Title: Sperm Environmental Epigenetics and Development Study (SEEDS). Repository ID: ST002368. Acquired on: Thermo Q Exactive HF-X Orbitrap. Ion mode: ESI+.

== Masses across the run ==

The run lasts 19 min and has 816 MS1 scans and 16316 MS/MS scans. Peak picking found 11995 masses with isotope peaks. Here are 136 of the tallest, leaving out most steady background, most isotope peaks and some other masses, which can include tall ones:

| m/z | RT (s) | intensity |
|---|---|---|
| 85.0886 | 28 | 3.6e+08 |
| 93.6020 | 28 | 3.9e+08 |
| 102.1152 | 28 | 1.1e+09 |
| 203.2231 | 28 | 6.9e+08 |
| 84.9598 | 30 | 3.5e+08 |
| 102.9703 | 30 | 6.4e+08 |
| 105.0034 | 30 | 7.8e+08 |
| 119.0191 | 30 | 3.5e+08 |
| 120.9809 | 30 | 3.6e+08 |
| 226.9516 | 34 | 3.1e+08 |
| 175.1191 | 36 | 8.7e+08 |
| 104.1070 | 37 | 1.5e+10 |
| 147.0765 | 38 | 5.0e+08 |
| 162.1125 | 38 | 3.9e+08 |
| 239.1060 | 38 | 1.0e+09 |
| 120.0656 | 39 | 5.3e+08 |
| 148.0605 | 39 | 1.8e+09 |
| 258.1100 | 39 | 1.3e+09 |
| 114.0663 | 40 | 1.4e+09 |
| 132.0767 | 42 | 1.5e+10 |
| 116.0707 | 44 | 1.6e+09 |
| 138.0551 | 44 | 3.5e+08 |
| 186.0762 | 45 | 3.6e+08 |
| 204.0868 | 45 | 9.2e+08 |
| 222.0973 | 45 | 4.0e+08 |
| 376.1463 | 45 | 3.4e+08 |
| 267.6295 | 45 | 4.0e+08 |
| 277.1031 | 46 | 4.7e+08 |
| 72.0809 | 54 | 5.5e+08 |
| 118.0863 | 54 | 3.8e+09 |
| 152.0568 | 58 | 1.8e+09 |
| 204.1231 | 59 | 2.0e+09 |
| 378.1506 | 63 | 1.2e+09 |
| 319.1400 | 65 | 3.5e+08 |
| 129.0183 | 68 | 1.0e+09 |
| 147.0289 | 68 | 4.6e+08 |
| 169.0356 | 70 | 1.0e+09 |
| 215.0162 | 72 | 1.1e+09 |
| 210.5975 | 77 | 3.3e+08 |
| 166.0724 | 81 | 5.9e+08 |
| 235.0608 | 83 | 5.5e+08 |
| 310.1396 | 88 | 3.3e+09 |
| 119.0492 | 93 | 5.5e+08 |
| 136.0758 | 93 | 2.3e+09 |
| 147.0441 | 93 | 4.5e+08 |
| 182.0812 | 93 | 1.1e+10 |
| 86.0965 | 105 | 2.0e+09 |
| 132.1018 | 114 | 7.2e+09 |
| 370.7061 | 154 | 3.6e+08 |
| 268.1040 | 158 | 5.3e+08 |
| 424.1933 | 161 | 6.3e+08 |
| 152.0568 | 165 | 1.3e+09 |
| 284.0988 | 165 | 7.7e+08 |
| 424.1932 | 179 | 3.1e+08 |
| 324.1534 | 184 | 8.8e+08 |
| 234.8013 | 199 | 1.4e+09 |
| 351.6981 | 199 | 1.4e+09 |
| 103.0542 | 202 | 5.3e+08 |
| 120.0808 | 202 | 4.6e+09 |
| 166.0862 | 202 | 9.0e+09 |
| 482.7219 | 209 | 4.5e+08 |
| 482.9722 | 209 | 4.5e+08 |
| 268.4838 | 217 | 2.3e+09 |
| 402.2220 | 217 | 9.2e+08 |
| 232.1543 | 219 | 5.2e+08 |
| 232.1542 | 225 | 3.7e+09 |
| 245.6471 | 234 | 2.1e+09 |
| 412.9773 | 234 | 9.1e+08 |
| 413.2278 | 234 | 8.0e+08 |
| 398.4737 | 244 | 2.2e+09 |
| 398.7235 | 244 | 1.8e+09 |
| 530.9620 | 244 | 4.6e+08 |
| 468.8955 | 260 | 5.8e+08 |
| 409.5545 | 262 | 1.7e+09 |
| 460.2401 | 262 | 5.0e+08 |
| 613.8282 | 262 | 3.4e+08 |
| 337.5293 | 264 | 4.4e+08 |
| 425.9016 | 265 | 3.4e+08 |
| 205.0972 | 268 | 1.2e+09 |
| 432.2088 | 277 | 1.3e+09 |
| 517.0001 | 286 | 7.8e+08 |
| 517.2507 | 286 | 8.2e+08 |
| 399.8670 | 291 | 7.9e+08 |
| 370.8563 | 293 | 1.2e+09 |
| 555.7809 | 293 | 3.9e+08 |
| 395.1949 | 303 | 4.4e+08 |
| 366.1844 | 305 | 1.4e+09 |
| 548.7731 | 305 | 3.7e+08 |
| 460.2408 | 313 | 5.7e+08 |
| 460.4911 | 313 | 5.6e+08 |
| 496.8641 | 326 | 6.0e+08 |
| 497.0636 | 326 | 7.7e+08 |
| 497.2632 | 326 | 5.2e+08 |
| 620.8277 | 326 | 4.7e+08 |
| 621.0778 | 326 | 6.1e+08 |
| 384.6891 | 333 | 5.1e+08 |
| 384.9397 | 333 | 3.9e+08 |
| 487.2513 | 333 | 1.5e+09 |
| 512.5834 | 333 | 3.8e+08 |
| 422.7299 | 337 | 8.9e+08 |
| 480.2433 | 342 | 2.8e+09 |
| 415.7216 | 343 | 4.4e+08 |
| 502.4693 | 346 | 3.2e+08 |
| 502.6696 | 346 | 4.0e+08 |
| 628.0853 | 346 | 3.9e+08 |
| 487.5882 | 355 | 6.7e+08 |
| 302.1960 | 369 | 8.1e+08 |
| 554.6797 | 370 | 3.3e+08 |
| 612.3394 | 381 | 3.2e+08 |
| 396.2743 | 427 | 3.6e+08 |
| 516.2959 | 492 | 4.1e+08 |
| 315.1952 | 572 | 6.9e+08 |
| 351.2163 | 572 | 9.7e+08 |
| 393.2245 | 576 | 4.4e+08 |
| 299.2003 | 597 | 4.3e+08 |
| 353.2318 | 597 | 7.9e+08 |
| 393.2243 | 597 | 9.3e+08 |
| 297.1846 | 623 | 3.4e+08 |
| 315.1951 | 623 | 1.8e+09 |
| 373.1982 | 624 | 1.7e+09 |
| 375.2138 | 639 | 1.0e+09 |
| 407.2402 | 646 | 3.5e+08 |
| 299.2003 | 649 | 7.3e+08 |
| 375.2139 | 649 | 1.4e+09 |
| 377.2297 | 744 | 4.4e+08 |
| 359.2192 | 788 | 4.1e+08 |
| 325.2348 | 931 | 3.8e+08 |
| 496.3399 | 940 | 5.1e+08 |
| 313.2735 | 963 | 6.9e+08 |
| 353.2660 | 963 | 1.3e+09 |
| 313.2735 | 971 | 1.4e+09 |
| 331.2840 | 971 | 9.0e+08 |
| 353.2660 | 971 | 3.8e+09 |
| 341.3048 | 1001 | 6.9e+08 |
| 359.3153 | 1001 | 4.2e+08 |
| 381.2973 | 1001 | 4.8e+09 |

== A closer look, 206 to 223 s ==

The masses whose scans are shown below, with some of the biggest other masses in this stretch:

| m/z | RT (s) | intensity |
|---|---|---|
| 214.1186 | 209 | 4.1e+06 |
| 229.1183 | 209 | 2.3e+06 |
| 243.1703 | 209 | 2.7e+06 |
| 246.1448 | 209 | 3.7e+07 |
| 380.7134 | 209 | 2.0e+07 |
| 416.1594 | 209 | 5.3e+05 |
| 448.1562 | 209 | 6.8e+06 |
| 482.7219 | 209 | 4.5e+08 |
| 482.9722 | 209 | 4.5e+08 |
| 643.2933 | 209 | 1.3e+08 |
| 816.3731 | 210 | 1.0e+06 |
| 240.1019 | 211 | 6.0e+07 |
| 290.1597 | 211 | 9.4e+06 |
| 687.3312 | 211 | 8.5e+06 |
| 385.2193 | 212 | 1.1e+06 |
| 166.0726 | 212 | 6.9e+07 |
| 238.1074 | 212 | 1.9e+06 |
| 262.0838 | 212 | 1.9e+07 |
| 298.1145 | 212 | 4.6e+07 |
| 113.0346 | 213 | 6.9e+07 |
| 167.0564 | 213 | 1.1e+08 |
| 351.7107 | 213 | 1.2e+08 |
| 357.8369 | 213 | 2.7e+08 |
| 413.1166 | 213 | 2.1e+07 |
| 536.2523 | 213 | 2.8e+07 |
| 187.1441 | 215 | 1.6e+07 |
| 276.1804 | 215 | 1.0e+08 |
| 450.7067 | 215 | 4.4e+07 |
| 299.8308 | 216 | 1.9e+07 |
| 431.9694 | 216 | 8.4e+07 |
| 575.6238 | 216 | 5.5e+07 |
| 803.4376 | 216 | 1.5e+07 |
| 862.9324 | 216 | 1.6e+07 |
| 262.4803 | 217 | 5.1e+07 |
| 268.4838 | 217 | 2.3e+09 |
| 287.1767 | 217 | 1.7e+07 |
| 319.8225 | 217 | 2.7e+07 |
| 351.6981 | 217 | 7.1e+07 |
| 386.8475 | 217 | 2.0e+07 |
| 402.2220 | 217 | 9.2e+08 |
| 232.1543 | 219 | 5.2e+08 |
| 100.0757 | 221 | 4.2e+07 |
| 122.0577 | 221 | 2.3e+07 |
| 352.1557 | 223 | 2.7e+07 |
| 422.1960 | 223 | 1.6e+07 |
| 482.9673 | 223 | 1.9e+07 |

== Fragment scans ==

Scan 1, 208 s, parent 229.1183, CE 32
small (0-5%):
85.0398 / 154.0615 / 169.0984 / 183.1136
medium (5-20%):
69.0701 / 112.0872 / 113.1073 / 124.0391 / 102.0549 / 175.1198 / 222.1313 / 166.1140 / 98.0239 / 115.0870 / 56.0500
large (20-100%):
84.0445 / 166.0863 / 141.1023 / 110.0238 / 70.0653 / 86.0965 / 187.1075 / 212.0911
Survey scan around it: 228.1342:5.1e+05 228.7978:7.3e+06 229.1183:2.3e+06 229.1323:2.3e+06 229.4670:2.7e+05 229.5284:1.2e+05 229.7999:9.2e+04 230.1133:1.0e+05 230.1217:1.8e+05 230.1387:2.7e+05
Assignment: Ion formula C10H17N2O4+; adduct and structure open. (p = 1.00). Likely class: Carboxylic acids and derivatives.
Chance of each structure for C10H18N2O5 [M+H-H2O]+: Asp-Ile, CCC(C)C(NC(=O)C(N)CC(=O)O)C(=O)O: 24%; aspartylleucine, CC(C)CC(NC(=O)C(N)CC(=O)O)C(=O)O: 3%; other: 73%
Peak formulas, by exact mass: 212.0911 = C10H14NO4+ (loss of NH3); 187.1075 = C8H15N2O3+ (loss of C2H2O); 183.1136 = C9H15N2O2+ (loss of CH2O2); 166.0863 = C9H12NO2+ (loss of CH5NO2); 141.1023 = C7H13N2O+ (loss of C3H4O3); 124.0391 = C6H6NO2+ (loss of C4H11NO2); 115.0870 = C5H11N2O+ (loss of C5H6O3); 113.1073 = C6H13N2+ (loss of C4H4O4); 110.0238 = C5H4NO2+ (loss of C5H13NO2); 102.0549 = C4H8NO2+ (loss of C6H9NO2); 98.0239 = C4H4NO2+ (loss of C6H13NO2); 86.0965 = C5H12N+ (loss of C5H5NO4); 85.0398 = C3H5N2O+ (loss of C7H12O3); 84.0445 = C4H6NO+ (loss of C6H11NO3); 70.0653 = C4H8N+ (loss of C6H9NO4); 69.0701 = C5H9+ (loss of C5H8N2O4); 56.0500 = C3H6N+ (loss of C7H11NO4)

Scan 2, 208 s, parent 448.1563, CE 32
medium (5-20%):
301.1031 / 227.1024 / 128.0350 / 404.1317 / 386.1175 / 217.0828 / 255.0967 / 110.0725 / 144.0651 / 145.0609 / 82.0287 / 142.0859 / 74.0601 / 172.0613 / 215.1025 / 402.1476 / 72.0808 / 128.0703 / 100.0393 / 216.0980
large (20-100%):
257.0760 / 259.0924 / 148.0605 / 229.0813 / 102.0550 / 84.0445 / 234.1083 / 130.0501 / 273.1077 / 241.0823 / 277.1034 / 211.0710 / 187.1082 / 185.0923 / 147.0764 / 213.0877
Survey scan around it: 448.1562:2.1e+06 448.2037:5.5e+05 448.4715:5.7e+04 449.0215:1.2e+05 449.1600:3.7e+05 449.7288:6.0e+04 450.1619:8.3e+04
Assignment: Ion C17H26N3O11+, likely [M+H]+ of C17H25N3O11; structure open. (p = 0.97).
Peak formulas, by exact mass: 301.1031 = C12H17N2O7+ (loss of C5H9NO4); 277.1034 = C10H17N2O7+ (loss of C7H9NO4); 273.1077 = C11H17N2O6+ (loss of C6H9NO5); 259.0924 = C10H15N2O6+ (loss of C7H11NO5); 241.0823 = C10H13N2O5+; 234.1083 = C8H16N3O5+; 229.0813 = C9H13N2O5+; 227.1024 = C10H15N2O4+; 217.0828 = C8H13N2O5+; 216.0980 = C8H14N3O4+; 215.1025 = C9H15N2O4+; 213.0877 = C9H13N2O4+; 211.0710 = C9H11N2O4+; 187.1082 = C8H15N2O3+; 185.0923 = C8H13N2O3+; 172.0613 = C7H10NO4+; 148.0605 = C5H10NO4+; 147.0764 = C5H11N2O3+; 145.0609 = C5H9N2O3+; 144.0651 = C6H10NO3+; 142.0859 = C7H12NO2+; 130.0501 = C5H8NO3+; 128.0703 = C6H10NO2+; 128.0350 = C5H6NO3+; 102.0550 = C4H8NO2+; 100.0393 = C4H6NO2+; 84.0445 = C4H6NO+; 82.0287 = C4H4NO+; 74.0601 = C3H8NO+; 72.0808 = C4H10N+

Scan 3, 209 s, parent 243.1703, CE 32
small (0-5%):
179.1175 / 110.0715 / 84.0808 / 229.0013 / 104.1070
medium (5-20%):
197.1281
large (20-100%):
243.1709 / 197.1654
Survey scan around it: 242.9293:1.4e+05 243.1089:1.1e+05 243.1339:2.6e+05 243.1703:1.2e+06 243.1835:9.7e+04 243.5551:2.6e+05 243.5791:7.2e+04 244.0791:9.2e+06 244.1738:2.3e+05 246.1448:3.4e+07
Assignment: Ion formula C12H23N2O3+; adduct and structure open. (p = 0.98). Likely class: Carboxylic acids and derivatives.
Peak formulas, by exact mass: 243.1709 = C12H23N2O3+ (precursor); 197.1654 = C11H21N2O+ (loss of CH2O2); 197.1281 = C10H17N2O2+ (loss of C2H6O); 179.1175 = C10H15N2O+; 104.1070 = C5H14NO+ (loss of C7H9NO2); 84.0808 = C5H10N+ (loss of C7H13NO3)

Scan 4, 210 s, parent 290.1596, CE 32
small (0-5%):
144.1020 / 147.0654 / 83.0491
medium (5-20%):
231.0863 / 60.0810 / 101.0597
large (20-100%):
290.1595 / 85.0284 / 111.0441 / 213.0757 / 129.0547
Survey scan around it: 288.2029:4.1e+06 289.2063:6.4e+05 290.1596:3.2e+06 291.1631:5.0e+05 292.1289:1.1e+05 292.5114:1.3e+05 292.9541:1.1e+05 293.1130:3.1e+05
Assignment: C13H23NO6, seen as [M+H]+: CAR 6:1;O2. Class: acylcarnitine.
Peak formulas, by exact mass: 290.1595 = C13H24NO6+ (precursor); 231.0863 = C10H15O6+ (loss of C3H9N); 213.0757 = C10H13O5+; 144.1020 = C7H14NO2+ (loss of C6H10O4); 129.0547 = C6H9O3+ (loss of C7H15NO3); 111.0441 = C6H7O2+ (loss of C7H17NO4); 101.0597 = C5H9O2+ (loss of C8H15NO4); 85.0284 = C4H5O2+; 83.0491 = C5H7O+; 60.0810 = C3H10N+

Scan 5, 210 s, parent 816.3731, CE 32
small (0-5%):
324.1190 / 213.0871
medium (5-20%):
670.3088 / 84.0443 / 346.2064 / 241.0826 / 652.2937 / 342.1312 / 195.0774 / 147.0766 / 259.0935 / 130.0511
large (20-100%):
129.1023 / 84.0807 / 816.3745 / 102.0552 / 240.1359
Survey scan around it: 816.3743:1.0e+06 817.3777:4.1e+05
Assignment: Tentative composition C33H54N9O15+. (p = 0.60).
Peak formulas, by exact mass: 816.3745 = C33H54N9O15+ (precursor); 342.1312 = C15H16N7O3+; 324.1190 = C14H18N3O6+; 240.1359 = C13H20O4+•; 213.0871 = C9H13N2O4+; 195.0774 = C9H11N2O3+; 147.0766 = C5H11N2O3+; 129.1023 = C6H13N2O+; 102.0552 = C4H8NO2+; 84.0807 = C5H10N+; 84.0443 = C4H6NO+

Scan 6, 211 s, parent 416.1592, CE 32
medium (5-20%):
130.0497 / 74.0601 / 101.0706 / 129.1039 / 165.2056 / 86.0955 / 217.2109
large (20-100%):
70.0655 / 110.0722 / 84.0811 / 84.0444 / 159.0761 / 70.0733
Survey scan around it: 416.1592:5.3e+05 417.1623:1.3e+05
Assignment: Low-mass fragments fit 159.0761 C6H11N2O3+, 130.0497 C5H8NO3+, 101.0706 C4H9N2O+, 84.0811 C5H10N+, 84.0444 C4H6NO+, 74.0601 C3H8NO+, 70.0655 C4H8N+.

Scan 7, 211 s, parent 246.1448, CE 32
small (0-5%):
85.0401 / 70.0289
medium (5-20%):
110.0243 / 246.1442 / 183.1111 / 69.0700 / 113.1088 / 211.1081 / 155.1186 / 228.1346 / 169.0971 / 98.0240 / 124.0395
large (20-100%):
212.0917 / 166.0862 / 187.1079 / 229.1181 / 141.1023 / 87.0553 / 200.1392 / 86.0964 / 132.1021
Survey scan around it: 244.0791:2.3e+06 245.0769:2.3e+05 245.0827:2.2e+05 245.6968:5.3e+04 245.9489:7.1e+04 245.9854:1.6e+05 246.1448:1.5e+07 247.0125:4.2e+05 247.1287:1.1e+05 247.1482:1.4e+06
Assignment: Ion C10H20N3O4+, likely [M+H]+ of C10H19N3O4; structure open. (p = 0.99). Likely class: Carboxylic acids and derivatives.
Chance of each structure for C10H19N3O4 [M+H]+: Asparaginyl-Isoleucine, CCC(C)C(NC(=O)C(N)CC(N)=O)C(=O)O: 18%; Asn-Leu, CC(C)CC(NC(=O)C(N)CC(N)=O)C(=O)O: 4%; other: 78%
Peak formulas, by exact mass: 246.1442 = C10H20N3O4+ (precursor); 229.1181 = C10H17N2O4+ (loss of NH3); 228.1346 = C10H18N3O3+ (loss of H2O); 211.1081 = C10H15N2O3+ (loss of H2O + NH3); 200.1392 = C9H18N3O2+ (loss of CH2O2); 187.1079 = C8H15N2O3+ (loss of C2H5NO); 169.0971 = C8H13N2O2+ (loss of C2H7NO2); 166.0862 = C9H12NO2+; 155.1186 = C8H15N2O+ (loss of C2H5NO3); 141.1023 = C7H13N2O+ (loss of C3H7NO3); 132.1021 = C6H14NO2+ (loss of C4H6N2O2); 124.0395 = C6H6NO2+; 110.0243 = C5H4NO2+; 98.0240 = C4H4NO2+ (loss of C6H16N2O2); 87.0553 = C3H7N2O+ (loss of C7H13NO3); 86.0964 = C5H12N+ (loss of C5H8N2O4); 85.0401 = C3H5N2O+ (loss of C7H15NO3); 70.0289 = C3H4NO+ (loss of C7H16N2O3); 69.0700 = C5H9+ (loss of C5H11N3O4)

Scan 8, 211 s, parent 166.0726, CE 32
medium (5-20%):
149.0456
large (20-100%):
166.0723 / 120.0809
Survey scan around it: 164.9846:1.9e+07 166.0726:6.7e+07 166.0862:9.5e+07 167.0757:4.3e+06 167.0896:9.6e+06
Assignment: Tentative composition C6H8N5O+. The spectrum may be mixed.

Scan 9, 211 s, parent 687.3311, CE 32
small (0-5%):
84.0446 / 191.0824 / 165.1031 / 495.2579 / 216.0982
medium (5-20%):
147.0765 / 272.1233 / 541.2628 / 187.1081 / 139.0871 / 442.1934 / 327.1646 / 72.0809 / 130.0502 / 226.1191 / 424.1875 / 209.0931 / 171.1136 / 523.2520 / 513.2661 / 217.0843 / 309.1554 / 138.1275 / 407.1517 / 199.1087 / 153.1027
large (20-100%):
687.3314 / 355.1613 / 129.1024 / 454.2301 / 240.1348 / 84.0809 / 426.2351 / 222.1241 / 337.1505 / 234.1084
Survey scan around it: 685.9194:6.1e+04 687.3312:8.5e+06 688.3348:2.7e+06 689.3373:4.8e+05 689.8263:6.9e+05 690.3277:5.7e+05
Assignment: Ion formula C28H47N8O12+; adduct and structure open. (p = 0.91).
Peak formulas, by exact mass: 687.3314 = C28H47N8O12+ (precursor); 407.1517 = C13H23N6O9+; 327.1646 = C13H27O9+; 240.1348 = C11H18N3O3+; 234.1084 = C8H16N3O5+; 226.1191 = C10H16N3O3+; 222.1241 = C11H16N3O2+; 217.0843 = C9H9N6O+; 216.0982 = C8H14N3O4+; 209.0931 = C10H13N2O3+; 199.1087 = C9H15N2O3+; 191.0824 = C10H11N2O2+; 187.1081 = C8H15N2O3+; 171.1136 = C8H15N2O2+; 165.1031 = C9H13N2O+; 153.1027 = C8H13N2O+; 147.0765 = C5H11N2O3+; 139.0871 = C7H11N2O+; 138.1275 = C9H16N+; 130.0502 = C5H8NO3+; 129.1024 = C6H13N2O+; 84.0809 = C5H10N+; 84.0446 = C4H6NO+; 72.0809 = C4H10N+

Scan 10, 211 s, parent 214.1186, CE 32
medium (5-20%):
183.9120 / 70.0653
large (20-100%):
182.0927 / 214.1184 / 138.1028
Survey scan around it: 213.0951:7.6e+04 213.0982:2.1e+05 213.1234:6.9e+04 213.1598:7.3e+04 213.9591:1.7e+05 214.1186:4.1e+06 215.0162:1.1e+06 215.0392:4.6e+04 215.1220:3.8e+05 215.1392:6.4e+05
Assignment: Ion C9H16N3O3+, likely [M+H]+ of C9H15N3O3; structure open. (p = 0.83). Likely class: Carboxylic acids and derivatives.
Peak formulas, by exact mass: 214.1184 = C9H16N3O3+ (precursor); 182.0927 = C8H12N3O2+ (loss of CH4O); 138.1028 = C7H12N3+ (loss of C2H4O3); 70.0653 = C4H8N+ (loss of C5H8N2O3)

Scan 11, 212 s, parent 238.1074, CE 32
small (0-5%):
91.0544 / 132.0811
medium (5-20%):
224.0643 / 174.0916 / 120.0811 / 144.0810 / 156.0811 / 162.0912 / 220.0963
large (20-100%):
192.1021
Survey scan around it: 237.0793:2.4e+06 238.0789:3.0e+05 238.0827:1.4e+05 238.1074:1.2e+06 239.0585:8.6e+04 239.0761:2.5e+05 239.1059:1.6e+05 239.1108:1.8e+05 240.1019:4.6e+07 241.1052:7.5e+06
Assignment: Ion C12H16NO4+, likely [M+H]+ of C12H15NO4; structure open. (p = 0.90). Likely class: Carboxylic acids and derivatives.
Chance of each structure for C12H15NO4 [M+H]+: O=CC(CO)NC(Cc1ccccc1)C(=O)O (in silico): 12%; other: 88%
Peak formulas, by exact mass: 220.0963 = C12H14NO3+ (loss of H2O); 192.1021 = C11H14NO2+ (loss of CH2O2); 174.0916 = C11H12NO+ (loss of CH2O2 + H2O); 162.0912 = C10H12NO+ (loss of C2H4O3); 156.0811 = C11H10N+; 144.0810 = C10H10N+ (loss of C2H6O4); 132.0811 = C9H10N+ (loss of C3H6O4); 120.0811 = C8H10N+ (loss of C4H6O4); 91.0544 = C7H7+ (loss of C5H9NO4)

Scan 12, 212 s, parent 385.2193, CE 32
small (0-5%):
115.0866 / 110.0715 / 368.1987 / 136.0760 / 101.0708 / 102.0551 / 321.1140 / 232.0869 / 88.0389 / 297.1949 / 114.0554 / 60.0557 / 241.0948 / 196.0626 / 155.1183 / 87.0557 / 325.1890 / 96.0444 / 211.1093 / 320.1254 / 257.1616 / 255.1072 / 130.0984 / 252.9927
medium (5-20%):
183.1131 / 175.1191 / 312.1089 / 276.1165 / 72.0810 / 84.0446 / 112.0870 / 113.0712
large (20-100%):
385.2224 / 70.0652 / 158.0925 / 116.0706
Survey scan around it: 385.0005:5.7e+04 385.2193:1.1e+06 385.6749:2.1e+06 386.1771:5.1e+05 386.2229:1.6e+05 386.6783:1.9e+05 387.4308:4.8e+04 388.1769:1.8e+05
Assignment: Low-mass fragments fit 158.0925 C6H12N3O2+, 155.1183 C8H15N2O+, 136.0760 C8H10NO+, 116.0706 C5H10NO2+, 115.0866 C5H11N2O+, 114.0554 C5H8NO2+, 113.0712 C5H9N2O+, 112.0870 C5H10N3+, 110.0715 C5H8N3+, 102.0551 C4H8NO2+, 101.0708 C4H9N2O+, 96.0444 C5H6NO+, 88.0389 C3H6NO2+, 87.0557 C3H7N2O+, 84.0446 C4H6NO+, 72.0810 C4H10N+, 70.0652 C4H8N+. Ranked ion formulas (unconfirmed): C16H29N6O5+, score 0.41. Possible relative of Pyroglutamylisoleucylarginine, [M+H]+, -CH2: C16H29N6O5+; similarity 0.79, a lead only. The spectrum may be mixed.

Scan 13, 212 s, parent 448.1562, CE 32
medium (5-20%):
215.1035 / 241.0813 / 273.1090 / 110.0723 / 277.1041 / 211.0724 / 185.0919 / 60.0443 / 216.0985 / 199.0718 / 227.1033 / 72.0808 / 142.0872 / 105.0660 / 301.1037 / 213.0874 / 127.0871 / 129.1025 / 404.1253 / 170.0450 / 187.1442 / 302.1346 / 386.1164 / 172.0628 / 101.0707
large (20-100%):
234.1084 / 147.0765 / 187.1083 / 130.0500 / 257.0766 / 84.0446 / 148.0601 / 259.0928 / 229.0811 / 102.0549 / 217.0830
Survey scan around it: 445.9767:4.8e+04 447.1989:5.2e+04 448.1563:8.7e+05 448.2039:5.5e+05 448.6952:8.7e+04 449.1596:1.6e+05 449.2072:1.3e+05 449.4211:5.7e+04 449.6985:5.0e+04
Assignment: Tentative composition C17H26N3O11+. (p = 0.79).
Peak formulas, by exact mass: 302.1346 = C12H20N3O6+ (loss of C5H6O5); 301.1037 = C12H17N2O7+ (loss of C5H9NO4); 277.1041 = C10H17N2O7+ (loss of C7H9NO4); 273.1090 = C11H17N2O6+ (loss of C6H9NO5); 259.0928 = C10H15N2O6+ (loss of C7H11NO5); 257.0766 = C10H13N2O6+ (loss of C7H13NO5); 241.0813 = C10H13N2O5+; 234.1084 = C8H16N3O5+; 229.0811 = C9H13N2O5+; 227.1033 = C10H15N2O4+; 217.0830 = C8H13N2O5+; 216.0985 = C8H14N3O4+; 215.1035 = C9H15N2O4+; 213.0874 = C9H13N2O4+; 211.0724 = C9H11N2O4+; 199.0718 = C8H11N2O4+; 187.1442 = C9H19N2O2+; 187.1083 = C8H15N2O3+; 185.0919 = C8H13N2O3+; 170.0450 = C7H8NO4+; 148.0601 = C5H10NO4+; 147.0765 = C5H11N2O3+; 142.0872 = C7H12NO2+; 130.0500 = C5H8NO3+; 129.1025 = C6H13N2O+; 127.0871 = C6H11N2O+; 110.0723 = C5H8N3+; 105.0660 = C3H9N2O2+; 102.0549 = C4H8NO2+; 101.0707 = C4H9N2O+; 84.0446 = C4H6NO+; 72.0808 = C4H10N+; 60.0443 = C2H6NO+

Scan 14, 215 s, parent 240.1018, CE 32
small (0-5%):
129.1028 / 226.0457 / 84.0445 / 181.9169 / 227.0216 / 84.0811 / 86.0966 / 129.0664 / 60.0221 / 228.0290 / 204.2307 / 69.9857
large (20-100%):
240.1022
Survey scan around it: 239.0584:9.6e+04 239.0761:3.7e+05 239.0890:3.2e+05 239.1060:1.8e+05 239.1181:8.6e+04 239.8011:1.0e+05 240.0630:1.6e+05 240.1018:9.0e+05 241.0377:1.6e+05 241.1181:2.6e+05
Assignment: Low-mass fragments fit 129.1028 C6H13N2O+, 86.0966 C5H12N+, 84.0811 C5H10N+.

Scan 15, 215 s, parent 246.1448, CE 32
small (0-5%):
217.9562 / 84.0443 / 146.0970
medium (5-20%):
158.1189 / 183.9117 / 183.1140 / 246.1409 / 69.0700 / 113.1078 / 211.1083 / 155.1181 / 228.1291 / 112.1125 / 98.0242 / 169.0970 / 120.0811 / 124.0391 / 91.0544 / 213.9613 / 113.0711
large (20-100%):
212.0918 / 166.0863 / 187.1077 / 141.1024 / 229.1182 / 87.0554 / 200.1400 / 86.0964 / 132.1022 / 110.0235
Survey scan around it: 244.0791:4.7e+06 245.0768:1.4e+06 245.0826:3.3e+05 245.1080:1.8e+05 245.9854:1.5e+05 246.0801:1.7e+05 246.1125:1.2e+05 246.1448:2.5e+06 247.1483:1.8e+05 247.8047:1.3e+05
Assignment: Ion C10H20N3O4+, likely [M+H]+ of C10H19N3O4; structure open. (p = 0.97).
Chance of each structure for C10H19N3O4 [M+H]+: Asparaginyl-Isoleucine, CCC(C)C(NC(=O)C(N)CC(N)=O)C(=O)O: 18%; Asn-Leu, CC(C)CC(NC(=O)C(N)CC(N)=O)C(=O)O: 4%; other: 78%
Peak formulas, by exact mass: 229.1182 = C10H17N2O4+ (loss of NH3); 211.1083 = C10H15N2O3+ (loss of H2O + NH3); 200.1400 = C9H18N3O2+ (loss of CH2O2); 187.1077 = C8H15N2O3+ (loss of C2H5NO); 169.0970 = C8H13N2O2+ (loss of C2H7NO2); 166.0863 = C9H12NO2+; 155.1181 = C8H15N2O+ (loss of C2H5NO3); 141.1024 = C7H13N2O+ (loss of C3H7NO3); 132.1022 = C6H14NO2+ (loss of C4H6N2O2); 124.0391 = C6H6NO2+; 120.0811 = C8H10N+; 113.1078 = C6H13N2+ (loss of C4H7NO4); 113.0711 = C5H9N2O+ (loss of C5H11NO3); 112.1125 = C7H14N+ (loss of C3H6N2O4); 110.0235 = C5H4NO2+; 98.0242 = C4H4NO2+ (loss of C6H16N2O2); 91.0544 = C7H7+; 87.0554 = C3H7N2O+ (loss of C7H13NO3); 86.0964 = C5H12N+ (loss of C5H8N2O4); 84.0443 = C4H6NO+ (loss of C6H14N2O3); 69.0700 = C5H9+ (loss of C5H11N3O4)

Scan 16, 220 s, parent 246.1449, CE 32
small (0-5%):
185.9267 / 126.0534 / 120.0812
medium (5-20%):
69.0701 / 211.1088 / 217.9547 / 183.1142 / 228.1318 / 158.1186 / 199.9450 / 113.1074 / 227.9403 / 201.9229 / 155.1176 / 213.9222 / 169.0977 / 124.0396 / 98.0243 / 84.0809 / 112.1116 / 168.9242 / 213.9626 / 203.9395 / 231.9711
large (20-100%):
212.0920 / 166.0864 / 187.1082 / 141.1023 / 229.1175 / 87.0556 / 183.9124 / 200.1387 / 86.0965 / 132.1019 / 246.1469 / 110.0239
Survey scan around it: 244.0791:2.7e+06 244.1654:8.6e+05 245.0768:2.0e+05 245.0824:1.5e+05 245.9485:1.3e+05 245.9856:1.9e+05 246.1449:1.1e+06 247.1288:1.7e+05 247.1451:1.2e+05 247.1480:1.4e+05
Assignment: Ion C10H20N3O4+, likely [M+H]+ of C10H19N3O4; structure open. (p = 0.97).
Chance of each structure for C10H19N3O4 [M+H]+: Asparaginyl-Isoleucine, CCC(C)C(NC(=O)C(N)CC(N)=O)C(=O)O: 18%; Asn-Leu, CC(C)CC(NC(=O)C(N)CC(N)=O)C(=O)O: 4%; other: 78%
Peak formulas, by exact mass: 246.1469 = C10H20N3O4+ (precursor); 211.1088 = C10H15N2O3+ (loss of H2O + NH3); 200.1387 = C9H18N3O2+ (loss of CH2O2); 187.1082 = C8H15N2O3+ (loss of C2H5NO); 169.0977 = C8H13N2O2+ (loss of C2H7NO2); 166.0864 = C9H12NO2+; 158.1186 = C8H16NO2+ (loss of C2H4N2O2); 155.1176 = C8H15N2O+ (loss of C2H5NO3); 141.1023 = C7H13N2O+ (loss of C3H7NO3); 132.1019 = C6H14NO2+ (loss of C4H6N2O2); 124.0396 = C6H6NO2+; 120.0812 = C8H10N+; 113.1074 = C6H13N2+ (loss of C4H7NO4); 112.1116 = C7H14N+ (loss of C3H6N2O4); 110.0239 = C5H4NO2+; 98.0243 = C4H4NO2+ (loss of C6H16N2O2); 87.0556 = C3H7N2O+ (loss of C7H13NO3); 86.0965 = C5H12N+ (loss of C5H8N2O4); 84.0809 = C5H10N+ (loss of C5H10N2O4); 69.0701 = C5H9+ (loss of C5H11N3O4)

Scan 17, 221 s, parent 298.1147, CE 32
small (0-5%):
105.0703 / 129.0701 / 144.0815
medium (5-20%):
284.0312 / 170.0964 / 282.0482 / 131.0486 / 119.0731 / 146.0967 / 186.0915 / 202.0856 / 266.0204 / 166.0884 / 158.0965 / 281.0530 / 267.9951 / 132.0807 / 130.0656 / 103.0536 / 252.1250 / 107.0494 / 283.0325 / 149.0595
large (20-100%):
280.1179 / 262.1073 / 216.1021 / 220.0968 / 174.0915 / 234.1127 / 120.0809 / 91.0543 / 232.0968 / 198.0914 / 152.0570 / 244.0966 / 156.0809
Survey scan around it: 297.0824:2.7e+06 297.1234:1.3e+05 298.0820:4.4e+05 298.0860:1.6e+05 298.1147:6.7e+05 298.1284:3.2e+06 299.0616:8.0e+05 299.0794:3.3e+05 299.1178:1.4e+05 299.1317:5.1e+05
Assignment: Ion formula C11H16N5O5+; adduct and structure open. This scan alone may not settle the call. The spectrum may be mixed.

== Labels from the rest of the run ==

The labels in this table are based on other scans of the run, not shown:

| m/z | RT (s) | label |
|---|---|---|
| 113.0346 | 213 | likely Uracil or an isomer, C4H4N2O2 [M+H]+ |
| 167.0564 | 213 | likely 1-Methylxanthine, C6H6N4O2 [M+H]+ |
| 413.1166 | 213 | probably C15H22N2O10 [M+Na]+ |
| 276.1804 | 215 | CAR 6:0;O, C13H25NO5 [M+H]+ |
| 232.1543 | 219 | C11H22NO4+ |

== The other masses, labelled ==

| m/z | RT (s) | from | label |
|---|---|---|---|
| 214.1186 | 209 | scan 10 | probably C9H15N3O3 [M+H]+ |
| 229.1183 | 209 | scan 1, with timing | probably [M+H-NH3]+ of the molecule that gives 246.1448 (C10H19N3O4) |
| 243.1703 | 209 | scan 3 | C12H23N2O3+ |
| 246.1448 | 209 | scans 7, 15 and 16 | probably C10H19N3O4 [M+H]+ |
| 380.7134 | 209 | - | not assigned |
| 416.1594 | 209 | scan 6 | not assigned |
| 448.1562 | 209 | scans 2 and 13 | probably C17H25N3O11 [M+H]+ |
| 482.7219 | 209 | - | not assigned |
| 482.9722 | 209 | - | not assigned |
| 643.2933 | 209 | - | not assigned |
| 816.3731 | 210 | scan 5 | tentatively C33H54N9O15+ |
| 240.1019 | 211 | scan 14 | not assigned |
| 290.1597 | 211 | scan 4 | putatively CAR 6:1;O2, C13H23NO6 [M+H]+ |
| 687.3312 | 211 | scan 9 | C28H47N8O12+ |
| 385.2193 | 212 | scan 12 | not assigned |
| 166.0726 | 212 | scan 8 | tentatively C6H8N5O+ (the spectrum may be mixed) |
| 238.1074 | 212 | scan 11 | probably C12H15NO4 [M+H]+ |
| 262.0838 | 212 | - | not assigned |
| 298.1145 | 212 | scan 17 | probably C11H16N5O5+ (the spectrum may be mixed) |
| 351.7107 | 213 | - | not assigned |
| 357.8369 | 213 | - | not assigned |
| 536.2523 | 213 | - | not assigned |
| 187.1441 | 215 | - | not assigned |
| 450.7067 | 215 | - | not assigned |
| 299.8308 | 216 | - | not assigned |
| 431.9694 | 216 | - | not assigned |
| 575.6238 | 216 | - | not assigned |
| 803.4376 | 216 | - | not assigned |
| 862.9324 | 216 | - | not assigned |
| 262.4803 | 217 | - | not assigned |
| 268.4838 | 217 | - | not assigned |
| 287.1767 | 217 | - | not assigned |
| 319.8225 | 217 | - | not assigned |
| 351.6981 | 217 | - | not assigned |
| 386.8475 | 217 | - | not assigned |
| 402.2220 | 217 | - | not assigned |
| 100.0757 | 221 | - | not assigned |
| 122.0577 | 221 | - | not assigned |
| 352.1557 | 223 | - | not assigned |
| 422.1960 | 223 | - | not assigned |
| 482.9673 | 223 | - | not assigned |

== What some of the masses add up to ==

- At 209 s, 2 masses probably come from one molecule, C10H19N3O4: 246.1448 [M+H]+ and 229.1183 [M+H-NH3]+.